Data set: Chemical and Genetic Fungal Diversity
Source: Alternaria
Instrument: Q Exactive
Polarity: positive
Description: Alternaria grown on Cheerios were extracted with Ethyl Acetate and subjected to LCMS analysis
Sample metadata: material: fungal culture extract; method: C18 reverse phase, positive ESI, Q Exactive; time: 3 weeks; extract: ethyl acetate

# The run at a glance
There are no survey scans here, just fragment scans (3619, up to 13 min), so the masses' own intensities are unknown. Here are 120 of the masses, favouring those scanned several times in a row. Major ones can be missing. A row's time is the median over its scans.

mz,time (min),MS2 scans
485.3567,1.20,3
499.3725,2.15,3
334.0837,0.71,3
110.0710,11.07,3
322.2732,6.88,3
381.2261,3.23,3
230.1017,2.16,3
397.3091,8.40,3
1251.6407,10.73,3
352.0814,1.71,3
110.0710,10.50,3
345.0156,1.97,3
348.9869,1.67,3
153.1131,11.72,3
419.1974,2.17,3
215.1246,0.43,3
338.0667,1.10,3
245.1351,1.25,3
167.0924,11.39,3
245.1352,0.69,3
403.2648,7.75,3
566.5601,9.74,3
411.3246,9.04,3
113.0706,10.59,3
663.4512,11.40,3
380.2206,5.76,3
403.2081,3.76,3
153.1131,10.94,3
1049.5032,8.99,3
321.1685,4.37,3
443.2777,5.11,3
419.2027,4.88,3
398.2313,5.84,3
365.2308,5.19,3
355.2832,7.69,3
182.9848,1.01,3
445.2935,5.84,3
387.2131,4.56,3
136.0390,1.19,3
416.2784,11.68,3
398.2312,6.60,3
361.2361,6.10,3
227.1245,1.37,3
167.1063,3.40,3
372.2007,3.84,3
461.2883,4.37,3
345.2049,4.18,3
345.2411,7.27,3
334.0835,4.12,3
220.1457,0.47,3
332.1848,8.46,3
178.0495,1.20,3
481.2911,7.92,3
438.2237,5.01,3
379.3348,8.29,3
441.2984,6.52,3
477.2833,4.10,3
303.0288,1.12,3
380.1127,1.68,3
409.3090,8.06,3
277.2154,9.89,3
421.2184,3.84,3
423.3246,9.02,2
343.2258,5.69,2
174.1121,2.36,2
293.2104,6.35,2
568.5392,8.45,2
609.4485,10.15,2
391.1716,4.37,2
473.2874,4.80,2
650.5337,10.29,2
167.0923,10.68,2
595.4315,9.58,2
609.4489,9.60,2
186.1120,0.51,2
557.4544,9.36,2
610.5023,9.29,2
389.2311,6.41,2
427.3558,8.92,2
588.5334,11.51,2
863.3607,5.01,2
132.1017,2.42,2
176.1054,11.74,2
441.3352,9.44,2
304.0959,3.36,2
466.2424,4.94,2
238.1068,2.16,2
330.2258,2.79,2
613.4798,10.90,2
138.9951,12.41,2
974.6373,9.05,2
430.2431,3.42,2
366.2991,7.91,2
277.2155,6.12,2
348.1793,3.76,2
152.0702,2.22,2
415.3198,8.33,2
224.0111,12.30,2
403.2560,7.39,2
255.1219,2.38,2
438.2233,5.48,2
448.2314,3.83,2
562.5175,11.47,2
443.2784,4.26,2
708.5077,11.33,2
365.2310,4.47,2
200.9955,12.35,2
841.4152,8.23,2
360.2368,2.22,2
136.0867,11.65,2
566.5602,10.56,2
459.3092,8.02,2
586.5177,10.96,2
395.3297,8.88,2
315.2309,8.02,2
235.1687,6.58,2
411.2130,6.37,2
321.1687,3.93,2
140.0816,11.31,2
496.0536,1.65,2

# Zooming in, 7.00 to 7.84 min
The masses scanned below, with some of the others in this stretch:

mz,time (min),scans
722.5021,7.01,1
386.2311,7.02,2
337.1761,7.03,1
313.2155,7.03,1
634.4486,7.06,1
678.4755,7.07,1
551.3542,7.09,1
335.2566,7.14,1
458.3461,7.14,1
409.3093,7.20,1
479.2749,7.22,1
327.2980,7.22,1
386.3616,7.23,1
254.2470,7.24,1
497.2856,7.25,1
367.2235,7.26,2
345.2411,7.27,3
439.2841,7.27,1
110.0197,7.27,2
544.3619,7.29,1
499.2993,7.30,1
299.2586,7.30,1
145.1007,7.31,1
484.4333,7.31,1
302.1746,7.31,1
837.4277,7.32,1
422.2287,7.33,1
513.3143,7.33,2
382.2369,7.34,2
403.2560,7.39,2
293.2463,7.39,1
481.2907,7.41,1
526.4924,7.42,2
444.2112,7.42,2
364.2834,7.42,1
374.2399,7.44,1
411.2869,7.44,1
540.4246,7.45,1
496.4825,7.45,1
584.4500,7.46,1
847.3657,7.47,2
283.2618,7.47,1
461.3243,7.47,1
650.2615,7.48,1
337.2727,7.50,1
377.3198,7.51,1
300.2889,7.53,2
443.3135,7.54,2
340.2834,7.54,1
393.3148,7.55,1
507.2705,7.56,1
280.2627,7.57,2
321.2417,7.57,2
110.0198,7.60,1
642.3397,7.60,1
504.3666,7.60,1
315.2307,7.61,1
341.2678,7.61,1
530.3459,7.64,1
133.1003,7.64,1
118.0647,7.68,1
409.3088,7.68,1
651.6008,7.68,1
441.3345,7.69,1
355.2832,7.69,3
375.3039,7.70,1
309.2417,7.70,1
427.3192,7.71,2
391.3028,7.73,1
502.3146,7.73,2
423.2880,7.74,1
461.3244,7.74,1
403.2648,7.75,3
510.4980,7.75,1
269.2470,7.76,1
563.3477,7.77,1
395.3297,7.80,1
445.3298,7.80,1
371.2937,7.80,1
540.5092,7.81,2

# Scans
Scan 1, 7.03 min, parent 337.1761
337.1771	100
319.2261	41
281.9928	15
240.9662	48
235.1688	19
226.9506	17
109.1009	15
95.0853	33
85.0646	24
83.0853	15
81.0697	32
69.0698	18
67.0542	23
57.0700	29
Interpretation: Ion C20H26NaO3+, likely [M+Na]+ of C20H26O3; structure open.
Fragment ions:
  57.0700 C4H9+
  67.0542 C5H7+
  69.0698 C5H9+
  81.0697 C6H9+
  83.0853 C6H11+
  85.0646 C5H9O+
  95.0853 C7H11+
  109.1009 C8H13+
  235.1688 C15H23O2+ loss of C5H3NaO
  337.1771 precursor

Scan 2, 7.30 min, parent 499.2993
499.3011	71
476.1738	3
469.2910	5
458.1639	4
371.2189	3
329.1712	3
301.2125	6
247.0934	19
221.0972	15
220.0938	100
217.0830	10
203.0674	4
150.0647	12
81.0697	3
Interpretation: Ion C28H44NaO6+, likely [M+Na]+ of C28H44O6; structure open.
Fragment ions:
  203.0674 C10H12NaO3+
  217.0830 C11H14NaO3+
  247.0934 C12H16NaO4+
  301.2125 C18H30NaO2+ loss of C10H14O4
  469.2910 C27H42NaO5+ loss of CH2O
  499.3011 precursor

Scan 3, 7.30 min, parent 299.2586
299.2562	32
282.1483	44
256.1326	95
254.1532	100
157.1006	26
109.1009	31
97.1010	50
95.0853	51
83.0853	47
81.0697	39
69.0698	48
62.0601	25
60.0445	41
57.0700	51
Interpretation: Tentative composition C18H35O3+.
Fragment ions:
  57.0700 C4H9+
  69.0698 C5H9+
  81.0697 C6H9+
  83.0853 C6H11+
  95.0853 C7H11+
  97.1010 C7H13+
  109.1009 C8H13+ loss of C10H22O3
  299.2562 precursor

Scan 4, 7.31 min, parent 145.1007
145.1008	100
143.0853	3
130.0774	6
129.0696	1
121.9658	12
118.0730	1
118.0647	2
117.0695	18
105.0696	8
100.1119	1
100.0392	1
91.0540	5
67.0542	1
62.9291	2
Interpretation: The ion is C11H13+.
Fragment ions:
  67.0542 C5H7+ loss of C6H6
  91.0540 C7H7+ loss of C4H6
  105.0696 C8H9+ loss of C3H4
  117.0695 C9H9+ loss of C2H4
  129.0696 C10H9+ loss of CH4
  130.0774 C10H10+•
  145.1008 precursor

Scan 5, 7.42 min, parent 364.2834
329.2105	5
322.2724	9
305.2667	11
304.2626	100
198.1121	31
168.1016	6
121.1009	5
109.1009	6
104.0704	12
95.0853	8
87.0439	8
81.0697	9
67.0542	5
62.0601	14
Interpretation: The ion is C22H38NO3+.
Ranked candidates for C22H37NO3 [M+H]+:
  CCC=CCC=CCC=CCCCCCCCC(=O)NCCOC(C)=O (in silico) 10%
  none of these 90%
Fragment ions:
  62.0601 C2H8NO+
  67.0542 C5H7+
  81.0697 C6H9+
  87.0439 C4H7O2+
  95.0853 C7H11+
  104.0704 C4H10NO2+
  109.1009 C8H13+
  168.1016 C9H14NO2+ loss of C13H24O
  198.1121 C10H16NO3+ loss of C12H22
  304.2626 C20H34NO+ loss of C2H4O2
  322.2724 C20H36NO2+ loss of C2H2O

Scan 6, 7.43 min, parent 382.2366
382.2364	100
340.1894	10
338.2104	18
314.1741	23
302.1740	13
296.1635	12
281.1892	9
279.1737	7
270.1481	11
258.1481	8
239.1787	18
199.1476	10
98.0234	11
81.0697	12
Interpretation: The ion is C24H32NO3+.
Fragment ions:
  81.0697 C6H9+
  98.0234 C4H4NO2+
  199.1476 C15H19+ loss of C9H13NO3
  239.1787 C18H23+ loss of C6H9NO3
  258.1481 C16H20NO2+ loss of C8H12O
  270.1481 C17H20NO2+ loss of C7H12O
  279.1737 C20H23O+ loss of C4H9NO2
  281.1892 C20H25O+ loss of C4H7NO2
  296.1635 C19H22NO2+ loss of C5H10O
  302.1740 C18H24NO3+ loss of C6H8
  314.1741 C19H24NO3+ loss of C5H8
  338.2104 C22H28NO2+ loss of C2H4O
  340.1894 C21H26NO3+ loss of C3H6
  382.2364 precursor

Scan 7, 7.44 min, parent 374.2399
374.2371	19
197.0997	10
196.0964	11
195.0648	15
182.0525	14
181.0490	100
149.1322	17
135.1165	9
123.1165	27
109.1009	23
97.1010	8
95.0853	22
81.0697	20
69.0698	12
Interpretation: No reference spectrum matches. Formula: undetermined. By mass alone: 149.1322 C11H17+, 135.1165 C10H15+, 123.1165 C9H15+, 109.1009 C8H13+, 97.1010 C7H13+, 95.0853 C7H11+, 81.0697 C6H9+, 69.0698 C5H9+.

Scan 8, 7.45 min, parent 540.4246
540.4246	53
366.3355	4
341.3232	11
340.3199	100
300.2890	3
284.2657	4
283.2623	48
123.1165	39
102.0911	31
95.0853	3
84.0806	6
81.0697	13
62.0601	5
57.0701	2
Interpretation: The ion is C31H58NO6+.
Fragment ions:
  62.0601 C2H8NO+
  81.0697 C6H9+
  84.0806 C5H10N+
  102.0911 C5H12NO+
  123.1165 C9H15+
  283.2623 C18H35O2+
  340.3199 C21H42NO2+
  366.3355 C23H44NO2+ loss of C8H14O4
  540.4246 precursor

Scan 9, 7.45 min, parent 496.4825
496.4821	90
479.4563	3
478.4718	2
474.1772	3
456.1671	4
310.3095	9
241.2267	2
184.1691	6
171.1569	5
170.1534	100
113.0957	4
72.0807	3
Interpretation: Ion C30H62N3O2+, likely [M+H]+ of C30H61N3O2; structure open. Likely class: Fatty Acyls.
Ranked candidates for C30H61N3O2 [M+H]+:
  CCCCCCCCCCCCCCCC(=O)NCCCCNCCCNC(=O)CCCCCC (in silico) 11%
  none of these 89%
Fragment ions:
  113.0957 C7H13O+
  170.1534 C10H20NO+
  184.1691 C11H22NO+
  310.3095 C20H40NO+ loss of C10H22N2O
  496.4821 precursor

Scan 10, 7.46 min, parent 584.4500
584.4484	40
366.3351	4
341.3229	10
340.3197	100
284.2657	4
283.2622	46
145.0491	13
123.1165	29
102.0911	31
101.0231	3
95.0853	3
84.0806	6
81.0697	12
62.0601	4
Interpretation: Ion C33H62NO7+, likely [M+H]+ of C33H61NO7; structure open. Likely class: Fatty Acyls.
Ranked candidates for C33H61NO7 [M+H]+:
  CCCCCCCCCCCCCCCC(=O)OCCN1C(C)(C)CC(OC(=O)CCC(=O)OCCO)CC1(C)C (in silico) 19%
  none of these 81%
Fragment ions:
  81.0697 C6H9+
  84.0806 C5H10N+
  102.0911 C5H12NO+
  123.1165 C9H15+
  145.0491 C6H9O4+
  283.2622 C18H35O2+
  340.3197 C21H42NO2+
  584.4484 precursor

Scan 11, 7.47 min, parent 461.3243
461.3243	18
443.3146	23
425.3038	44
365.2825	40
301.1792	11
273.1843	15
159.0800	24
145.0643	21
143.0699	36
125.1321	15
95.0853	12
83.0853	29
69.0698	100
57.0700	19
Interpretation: The ion is C28H45O5+.
Fragment ions:
  57.0700 C4H9+
  69.0698 C5H9+
  83.0853 C6H11+
  95.0853 C7H11+
  125.1321 C9H17+
  143.0699 C7H11O3+
  145.0643 C10H9O+
  159.0800 C11H11O+
  273.1843 C18H25O2+ loss of C10H20O3
  301.1792 C19H25O3+ loss of C9H20O2
  365.2825 C26H37O+
  425.3038 C28H41O3+ loss of 2 H2O
  443.3146 C28H43O4+ loss of H2O
  461.3243 precursor

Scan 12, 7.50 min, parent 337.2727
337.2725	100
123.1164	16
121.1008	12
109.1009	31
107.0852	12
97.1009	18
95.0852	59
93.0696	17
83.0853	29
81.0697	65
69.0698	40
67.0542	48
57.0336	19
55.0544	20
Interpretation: The ion is C21H37O3+.
Fragment ions:
  55.0544 C4H7+
  57.0336 C3H5O+
  67.0542 C5H7+
  69.0698 C5H9+
  81.0697 C6H9+
  83.0853 C6H11+
  93.0696 C7H9+
  95.0852 C7H11+
  97.1009 C7H13+
  107.0852 C8H11+
  109.1009 C8H13+
  123.1164 C9H15+
  337.2725 precursor

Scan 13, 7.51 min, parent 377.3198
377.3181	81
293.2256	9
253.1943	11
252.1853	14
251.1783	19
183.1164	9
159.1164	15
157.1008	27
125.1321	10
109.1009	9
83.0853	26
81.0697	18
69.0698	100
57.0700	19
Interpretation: The ion is C28H41+. Likely class: Steroids and steroid derivatives.
Fragment ions:
  57.0700 C4H9+
  69.0698 C5H9+
  81.0697 C6H9+
  83.0853 C6H11+
  109.1009 C8H13+
  125.1321 C9H17+
  157.1008 C12H13+
  159.1164 C12H15+
  183.1164 C14H15+ loss of C14H26
  251.1783 C19H23+ loss of C9H18
  253.1943 C19H25+ loss of C9H16
  293.2256 C22H29+ loss of C6H12
  377.3181 precursor

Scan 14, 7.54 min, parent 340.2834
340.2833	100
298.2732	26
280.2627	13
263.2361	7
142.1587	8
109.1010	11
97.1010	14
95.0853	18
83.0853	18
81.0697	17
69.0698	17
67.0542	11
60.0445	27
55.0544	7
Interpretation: The ion is C20H38NO3+.
Fragment ions:
  55.0544 C4H7+
  60.0445 C2H6NO+
  67.0542 C5H7+
  69.0698 C5H9+
  81.0697 C6H9+
  83.0853 C6H11+
  95.0853 C7H11+
  97.1010 C7H13+
  109.1010 C8H13+
  142.1587 C9H20N+ loss of C11H18O3
  263.2361 C18H31O+ loss of C2H7NO2
  280.2627 C18H34NO+ loss of C2H4O2
  298.2732 C18H36NO2+ loss of C2H2O
  340.2833 precursor

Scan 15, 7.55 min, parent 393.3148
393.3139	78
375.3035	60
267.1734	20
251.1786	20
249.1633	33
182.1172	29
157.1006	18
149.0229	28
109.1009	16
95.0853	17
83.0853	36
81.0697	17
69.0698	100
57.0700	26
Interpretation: The ion is C28H41O+.
Fragment ions:
  57.0700 C4H9+
  69.0698 C5H9+
  81.0697 C6H9+
  83.0853 C6H11+
  95.0853 C7H11+
  109.1009 C8H13+
  157.1006 C12H13+
  249.1633 C19H21+ loss of C9H20O
  251.1786 C19H23+ loss of C9H18O
  267.1734 C19H23O+ loss of C9H18
  375.3035 C28H39+ loss of H2O
  393.3139 precursor

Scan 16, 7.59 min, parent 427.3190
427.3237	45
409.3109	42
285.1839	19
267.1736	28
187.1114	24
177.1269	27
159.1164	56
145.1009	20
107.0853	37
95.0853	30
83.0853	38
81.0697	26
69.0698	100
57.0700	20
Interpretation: The ion is C28H43O3+.
Fragment ions:
  57.0700 C4H9+
  69.0698 C5H9+
  81.0697 C6H9+
  83.0853 C6H11+
  95.0853 C7H11+
  107.0853 C8H11+
  145.1009 C11H13+
  159.1164 C12H15+
  177.1269 C12H17O+
  187.1114 C13H15O+
  267.1736 C19H23O+ loss of C9H20O2
  285.1839 C19H25O2+ loss of C9H18O
  427.3237 precursor

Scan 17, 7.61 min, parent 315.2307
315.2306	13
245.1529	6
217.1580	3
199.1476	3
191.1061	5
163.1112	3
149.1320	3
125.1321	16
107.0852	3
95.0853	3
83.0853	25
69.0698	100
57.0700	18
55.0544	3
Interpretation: The ion is C21H31O2+.
Fragment ions:
  57.0700 C4H9+
  69.0698 C5H9+
  83.0853 C6H11+
  125.1321 C9H17+ loss of C12H14O2
  191.1061 C12H15O2+ loss of C9H16
  245.1529 C16H21O2+ loss of C5H10
  315.2306 precursor

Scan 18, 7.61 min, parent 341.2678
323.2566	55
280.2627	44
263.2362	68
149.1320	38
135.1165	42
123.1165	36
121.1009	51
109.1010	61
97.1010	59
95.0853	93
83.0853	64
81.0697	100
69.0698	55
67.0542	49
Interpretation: Ion C20H37O4+, likely [M+H]+ of C20H36O4; structure open.
Fragment ions:
  67.0542 C5H7+
  69.0698 C5H9+
  81.0697 C6H9+
  83.0853 C6H11+
  95.0853 C7H11+
  97.1010 C7H13+
  109.1010 C8H13+
  123.1165 C9H15+
  135.1165 C10H15+
  149.1320 C11H17+ loss of C9H20O4
  263.2362 C18H31O+ loss of C2H6O3
  323.2566 C20H35O3+ loss of H2O

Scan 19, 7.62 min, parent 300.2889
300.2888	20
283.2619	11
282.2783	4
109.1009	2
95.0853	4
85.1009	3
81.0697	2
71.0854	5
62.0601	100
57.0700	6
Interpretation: Level 2: Palmitoylethanolamide | C18H37NO2 | [M+H]+ | CCCCCCCCCCCCCCCC(=O)NCCO Shorthand NAE 16:0. Chain, branch and double-bond positions are not determined.
Fragment ions:
  57.0700 C4H9+
  62.0601 C2H8NO+
  71.0854 C5H11+
  81.0697 C6H9+
  85.1009 C6H13+
  95.0853 C7H11+
  109.1009 C8H13+
  282.2783 C18H36NO+ loss of H2O
  283.2619 C18H35O2+ loss of NH3
  300.2888 precursor

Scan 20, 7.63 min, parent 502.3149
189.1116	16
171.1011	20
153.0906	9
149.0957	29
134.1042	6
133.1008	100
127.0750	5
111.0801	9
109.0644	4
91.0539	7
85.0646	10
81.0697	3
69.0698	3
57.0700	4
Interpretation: C29H40O6, [M+NH4]+: CCCc1ccc(C2OC(C(O)CO)C3OC(c4ccc(CCC)cc4)OC(CCC)C3O2)cc1 or an isomer (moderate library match). (Benzene and substituted derivatives).
Fragment ions:
  85.0646 C5H9O+
  91.0539 C7H7+
  109.0644 C7H9O+
  133.1008 C10H13+
  149.0957 C10H13O+
  153.0906 C9H13O2+
  171.1011 C9H15O3+
  189.1116 C9H17O4+

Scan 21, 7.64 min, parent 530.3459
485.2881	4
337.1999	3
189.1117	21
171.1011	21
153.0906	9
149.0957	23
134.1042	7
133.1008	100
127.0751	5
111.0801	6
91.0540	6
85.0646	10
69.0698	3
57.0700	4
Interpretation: The ion is C31H48NO6+. Likely class: Benzene and substituted derivatives.
Fragment ions:
  57.0700 C4H9+
  85.0646 C5H9O+
  91.0540 C7H7+
  111.0801 C7H11O+
  127.0751 C7H11O2+
  133.1008 C10H13+
  149.0957 C10H13O+
  153.0906 C9H13O2+
  171.1011 C9H15O3+
  189.1117 C9H17O4+

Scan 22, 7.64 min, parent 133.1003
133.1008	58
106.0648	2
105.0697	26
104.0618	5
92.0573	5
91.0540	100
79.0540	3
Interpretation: The ion is C10H13+. May be an in-source fragment.
Fragment ions:
  91.0540 C7H7+ loss of C3H6
  105.0697 C8H9+ loss of C2H4
  133.1008 precursor

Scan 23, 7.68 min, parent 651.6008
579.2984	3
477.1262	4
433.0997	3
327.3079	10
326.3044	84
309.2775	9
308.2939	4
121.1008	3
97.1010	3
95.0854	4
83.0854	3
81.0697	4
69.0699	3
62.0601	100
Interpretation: The ion is C40H79N2O4+. Likely class: Organonitrogen compounds.
Fragment ions:
  62.0601 C2H8NO+
  309.2775 C20H37O2+
  326.3044 C20H40NO2+

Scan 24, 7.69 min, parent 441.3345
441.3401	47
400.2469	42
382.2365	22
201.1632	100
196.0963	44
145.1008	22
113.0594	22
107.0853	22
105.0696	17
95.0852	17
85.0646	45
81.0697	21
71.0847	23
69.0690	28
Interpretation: The ion is C29H45O3+.
Fragment ions:
  69.0690 C5H9+
  71.0847 C5H11+
  81.0697 C6H9+
  85.0646 C5H9O+
  95.0852 C7H11+
  105.0696 C8H9+
  107.0853 C8H11+
  113.0594 C6H9O2+
  145.1008 C11H13+
  201.1632 C15H21+
  441.3401 precursor

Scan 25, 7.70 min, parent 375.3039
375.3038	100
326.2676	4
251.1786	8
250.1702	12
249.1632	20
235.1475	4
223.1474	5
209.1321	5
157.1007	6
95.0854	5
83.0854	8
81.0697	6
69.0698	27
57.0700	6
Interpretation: The ion is C28H39+.
Fragment ions:
  57.0700 C4H9+
  69.0698 C5H9+
  81.0697 C6H9+
  83.0854 C6H11+
  95.0854 C7H11+
  157.1007 C12H13+
  209.1321 C16H17+ loss of C12H22
  223.1474 C17H19+ loss of C11H20
  235.1475 C18H19+ loss of C10H20
  249.1632 C19H21+ loss of C9H18
  250.1702 C19H22+•
  251.1786 C19H23+ loss of C9H16
  375.3038 precursor

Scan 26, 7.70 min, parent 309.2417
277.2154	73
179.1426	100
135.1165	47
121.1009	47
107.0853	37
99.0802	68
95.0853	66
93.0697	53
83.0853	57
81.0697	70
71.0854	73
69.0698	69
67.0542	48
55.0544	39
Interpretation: The ion is C19H33O3+. Likely class: Fatty Acyls.
Fragment ions:
  55.0544 C4H7+
  67.0542 C5H7+
  69.0698 C5H9+
  71.0854 C5H11+
  81.0697 C6H9+
  83.0853 C6H11+
  93.0697 C7H9+
  95.0853 C7H11+
  99.0802 C6H11O+
  107.0853 C8H11+
  135.1165 C10H15+ loss of C9H18O3
  179.1426 C12H19O+ loss of C7H14O2
  277.2154 C18H29O2+ loss of CH4O

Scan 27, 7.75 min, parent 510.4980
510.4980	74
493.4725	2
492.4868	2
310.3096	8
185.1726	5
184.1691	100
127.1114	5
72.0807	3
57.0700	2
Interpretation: Ion C31H64N3O2+, likely [M+H]+ of C31H63N3O2; structure open.
Ranked candidates for C31H63N3O2 [M+H]+:
  CCCCCCCCCCCCCCCC(=O)NCCCCNCCCNC(=O)CCCCCCC (in silico) 20%
  none of these 80%
Fragment ions:
  127.1114 C8H15O+
  184.1691 C11H22NO+
  310.3096 C20H40NO+
  510.4980 precursor

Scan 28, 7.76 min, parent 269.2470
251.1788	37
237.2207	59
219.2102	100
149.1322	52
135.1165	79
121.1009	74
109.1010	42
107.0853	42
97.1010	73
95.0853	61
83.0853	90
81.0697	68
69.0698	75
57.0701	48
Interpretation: The ion is C17H33O2+. Likely class: Fatty Acyls.
Ranked candidates for C17H34O3 [M+H-H2O]+:
  methyl 7-hydroxyhexadecanoate, CCCCCCCCCC(O)CCCCCC(=O)OC 7%
  methyl 10-hydroxyhexadecanoate, CCCCCCC(O)CCCCCCCCC(=O)OC 7%
  methyl 8-hydroxyhexadecanoate, CCCCCCCCC(O)CCCCCCC(=O)OC 6%
  methyl 6-hydroxyhexadecanoate, CCCCCCCCCCC(O)CCCCC(=O)OC 5%
  methyl 9-hydroxyhexadecanoate, CCCCCCCC(O)CCCCCCCC(=O)OC 3%
  none of these 72%
Fragment ions:
  57.0701 C4H9+
  69.0698 C5H9+
  81.0697 C6H9+ loss of C11H24O2
  83.0853 C6H11+ loss of C11H22O2
  95.0853 C7H11+ loss of C10H22O2
  97.1010 C7H13+ loss of C10H20O2
  107.0853 C8H11+
  109.1010 C8H13+ loss of C9H20O2
  135.1165 C10H15+
  219.2102 C16H27+
  237.2207 C16H29O+ loss of CH4O

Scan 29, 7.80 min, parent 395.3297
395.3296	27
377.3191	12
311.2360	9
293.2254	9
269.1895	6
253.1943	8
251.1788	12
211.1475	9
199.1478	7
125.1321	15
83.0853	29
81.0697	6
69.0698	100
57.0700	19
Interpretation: The ion is C28H43O+. Likely class: Steroids and steroid derivatives.
Fragment ions:
  57.0700 C4H9+
  69.0698 C5H9+
  81.0697 C6H9+
  83.0853 C6H11+
  125.1321 C9H17+
  199.1478 C15H19+ loss of C13H24O
  211.1475 C16H19+ loss of C12H24O
  251.1788 C19H23+ loss of C9H20O
  253.1943 C19H25+ loss of C9H18O
  269.1895 C19H25O+ loss of C9H18
  293.2254 C22H29+ loss of C6H14O
  311.2360 C22H31O+ loss of C6H12
  377.3191 C28H41+ loss of H2O
  395.3296 precursor

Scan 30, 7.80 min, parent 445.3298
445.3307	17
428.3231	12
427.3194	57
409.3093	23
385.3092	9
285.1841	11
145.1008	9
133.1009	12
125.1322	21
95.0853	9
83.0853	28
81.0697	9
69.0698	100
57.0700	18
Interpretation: Ion C28H45O4+, likely [M+H]+ of C28H44O4; structure open.
Ranked candidates for C28H44O4 [M+H]+:
  3beta,5alpha,9alpha-trihydroxyergosta-7,22-dien-6-one, CC(C)C(C)C=CC(C)C1CCC2C3=CC(=O)C4(O)CC(O)CCC4(C)C3(O)CCC21C 33%
  CC(C)C(C)C=CC(C)C1CCC2C3(CCC12C)CC(=O)C1(O)CC(O)CCC1(C)C3=O 8%
  CC(C)C(C)C=CC(C)C1CCC2C1(C)CCC1C23OOC2(C=C3O)CC(O)CCC12C 7%
  5,9-Epidioxy-3-hydroxyergost-7-en-6-one, CC(C)C(C)CCC(C)C1CCC2C3=CC(=O)C45CC(O)CCC4(C)C3(CCC21C)OO5 3%
  none of these 49%
Fragment ions:
  57.0700 C4H9+
  69.0698 C5H9+
  81.0697 C6H9+
  83.0853 C6H11+
  95.0853 C7H11+
  125.1322 C9H17+
  133.1009 C10H13+
  145.1008 C11H13+
  285.1841 C19H25O2+ loss of C9H20O2
  385.3092 C26H41O2+ loss of C2H4O2
  409.3093 C28H41O2+ loss of 2 H2O
  427.3194 C28H43O3+ loss of H2O
  445.3307 precursor

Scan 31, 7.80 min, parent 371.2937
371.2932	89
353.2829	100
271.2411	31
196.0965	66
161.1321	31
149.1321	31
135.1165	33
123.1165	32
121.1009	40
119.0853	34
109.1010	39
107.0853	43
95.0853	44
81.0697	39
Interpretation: The ion is C25H39O2+.
Fragment ions:
  81.0697 C6H9+
  95.0853 C7H11+
  107.0853 C8H11+
  109.1010 C8H13+
  119.0853 C9H11+
  123.1165 C9H15+
  135.1165 C10H15+
  149.1321 C11H17+
  161.1321 C12H17+
  271.2411 C20H31+ loss of C5H8O2
  353.2829 C25H37O+ loss of H2O
  371.2932 precursor

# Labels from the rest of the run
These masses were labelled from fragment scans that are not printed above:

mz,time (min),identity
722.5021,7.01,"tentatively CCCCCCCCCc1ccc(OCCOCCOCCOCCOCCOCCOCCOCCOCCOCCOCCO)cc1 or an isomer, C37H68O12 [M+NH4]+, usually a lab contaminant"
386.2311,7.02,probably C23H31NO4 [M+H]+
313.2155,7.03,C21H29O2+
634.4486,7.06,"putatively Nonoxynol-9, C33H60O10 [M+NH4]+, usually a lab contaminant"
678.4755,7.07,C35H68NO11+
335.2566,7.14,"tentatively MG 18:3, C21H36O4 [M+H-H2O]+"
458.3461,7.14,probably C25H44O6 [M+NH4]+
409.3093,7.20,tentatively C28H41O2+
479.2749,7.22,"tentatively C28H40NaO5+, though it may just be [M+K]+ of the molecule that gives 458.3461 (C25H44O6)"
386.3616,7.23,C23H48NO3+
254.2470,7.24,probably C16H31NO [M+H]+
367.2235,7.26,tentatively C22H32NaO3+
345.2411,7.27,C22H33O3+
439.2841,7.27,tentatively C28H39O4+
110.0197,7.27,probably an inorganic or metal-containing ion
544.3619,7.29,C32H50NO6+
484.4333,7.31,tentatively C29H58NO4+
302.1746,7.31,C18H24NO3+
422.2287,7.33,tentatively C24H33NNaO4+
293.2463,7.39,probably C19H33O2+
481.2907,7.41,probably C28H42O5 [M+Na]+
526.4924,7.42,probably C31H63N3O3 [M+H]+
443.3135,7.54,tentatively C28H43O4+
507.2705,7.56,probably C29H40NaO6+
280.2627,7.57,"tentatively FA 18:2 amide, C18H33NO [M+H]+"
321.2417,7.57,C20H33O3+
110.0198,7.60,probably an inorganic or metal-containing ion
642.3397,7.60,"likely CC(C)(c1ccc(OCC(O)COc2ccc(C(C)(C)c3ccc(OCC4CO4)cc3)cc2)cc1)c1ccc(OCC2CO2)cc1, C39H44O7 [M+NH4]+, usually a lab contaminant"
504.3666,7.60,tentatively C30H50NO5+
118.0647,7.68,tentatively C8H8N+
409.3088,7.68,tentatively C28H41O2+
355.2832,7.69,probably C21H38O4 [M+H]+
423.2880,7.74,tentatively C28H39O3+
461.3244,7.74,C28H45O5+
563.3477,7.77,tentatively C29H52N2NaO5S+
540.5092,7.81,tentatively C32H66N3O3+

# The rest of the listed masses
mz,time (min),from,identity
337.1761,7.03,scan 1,probably C20H26O3 [M+Na]+
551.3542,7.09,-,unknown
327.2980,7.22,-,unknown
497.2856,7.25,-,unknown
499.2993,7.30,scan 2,probably C28H44O6 [M+Na]+
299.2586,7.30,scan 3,tentatively C18H35O3+
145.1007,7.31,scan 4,C11H13+
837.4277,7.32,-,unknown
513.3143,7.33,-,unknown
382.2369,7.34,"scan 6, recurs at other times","C24H32NO3+ (perhaps background, or a peak's tail)"
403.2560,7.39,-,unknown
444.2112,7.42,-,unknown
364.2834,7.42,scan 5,C22H38NO3+
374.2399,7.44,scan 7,unknown
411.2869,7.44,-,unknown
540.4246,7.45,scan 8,C31H58NO6+
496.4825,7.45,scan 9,probably C30H61N3O2 [M+H]+
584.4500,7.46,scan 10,probably C33H61NO7 [M+H]+
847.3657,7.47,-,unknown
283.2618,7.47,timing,probably [M+H-NH3]+ of the molecule that gives 300.2889 (putatively Palmitoylethanolamide or an isomer)
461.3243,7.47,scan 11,C28H45O5+
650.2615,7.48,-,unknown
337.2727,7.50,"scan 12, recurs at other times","C21H37O3+ (perhaps background, or a peak's tail)"
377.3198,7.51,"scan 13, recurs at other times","C28H41+ (perhaps background, or a peak's tail)"
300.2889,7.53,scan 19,"putatively Palmitoylethanolamide or an isomer, C18H37NO2 [M+H]+"
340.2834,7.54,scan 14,C20H38NO3+
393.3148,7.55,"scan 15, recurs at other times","C28H41O+ (perhaps background, or a peak's tail)"
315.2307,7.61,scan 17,C21H31O2+
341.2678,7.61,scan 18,probably C20H36O4 [M+H]+
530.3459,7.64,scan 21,C31H48NO6+
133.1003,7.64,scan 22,C10H13+
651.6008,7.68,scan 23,C40H79N2O4+
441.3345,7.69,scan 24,C29H45O3+
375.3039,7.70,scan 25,C28H39+
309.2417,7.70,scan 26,C19H33O3+
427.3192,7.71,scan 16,C28H43O3+
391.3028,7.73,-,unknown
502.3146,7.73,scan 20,"tentatively CCCc1ccc(C2OC(C(O)CO)C3OC(c4ccc(CCC)cc4)OC(CCC)C3O2)cc1 or an isomer, C29H40O6 [M+NH4]+"
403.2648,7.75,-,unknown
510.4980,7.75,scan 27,probably C31H63N3O2 [M+H]+
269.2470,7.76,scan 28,C17H33O2+
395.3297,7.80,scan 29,C28H43O+
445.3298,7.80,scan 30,probably C28H44O4 [M+H]+
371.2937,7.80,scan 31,C25H39O2+

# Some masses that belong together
- At 7.53 min, 2 masses probably come from one molecule, putatively Palmitoylethanolamide or an isomer (C18H37NO2): 300.2889 [M+H]+ and 283.2618 [M+H-NH3]+.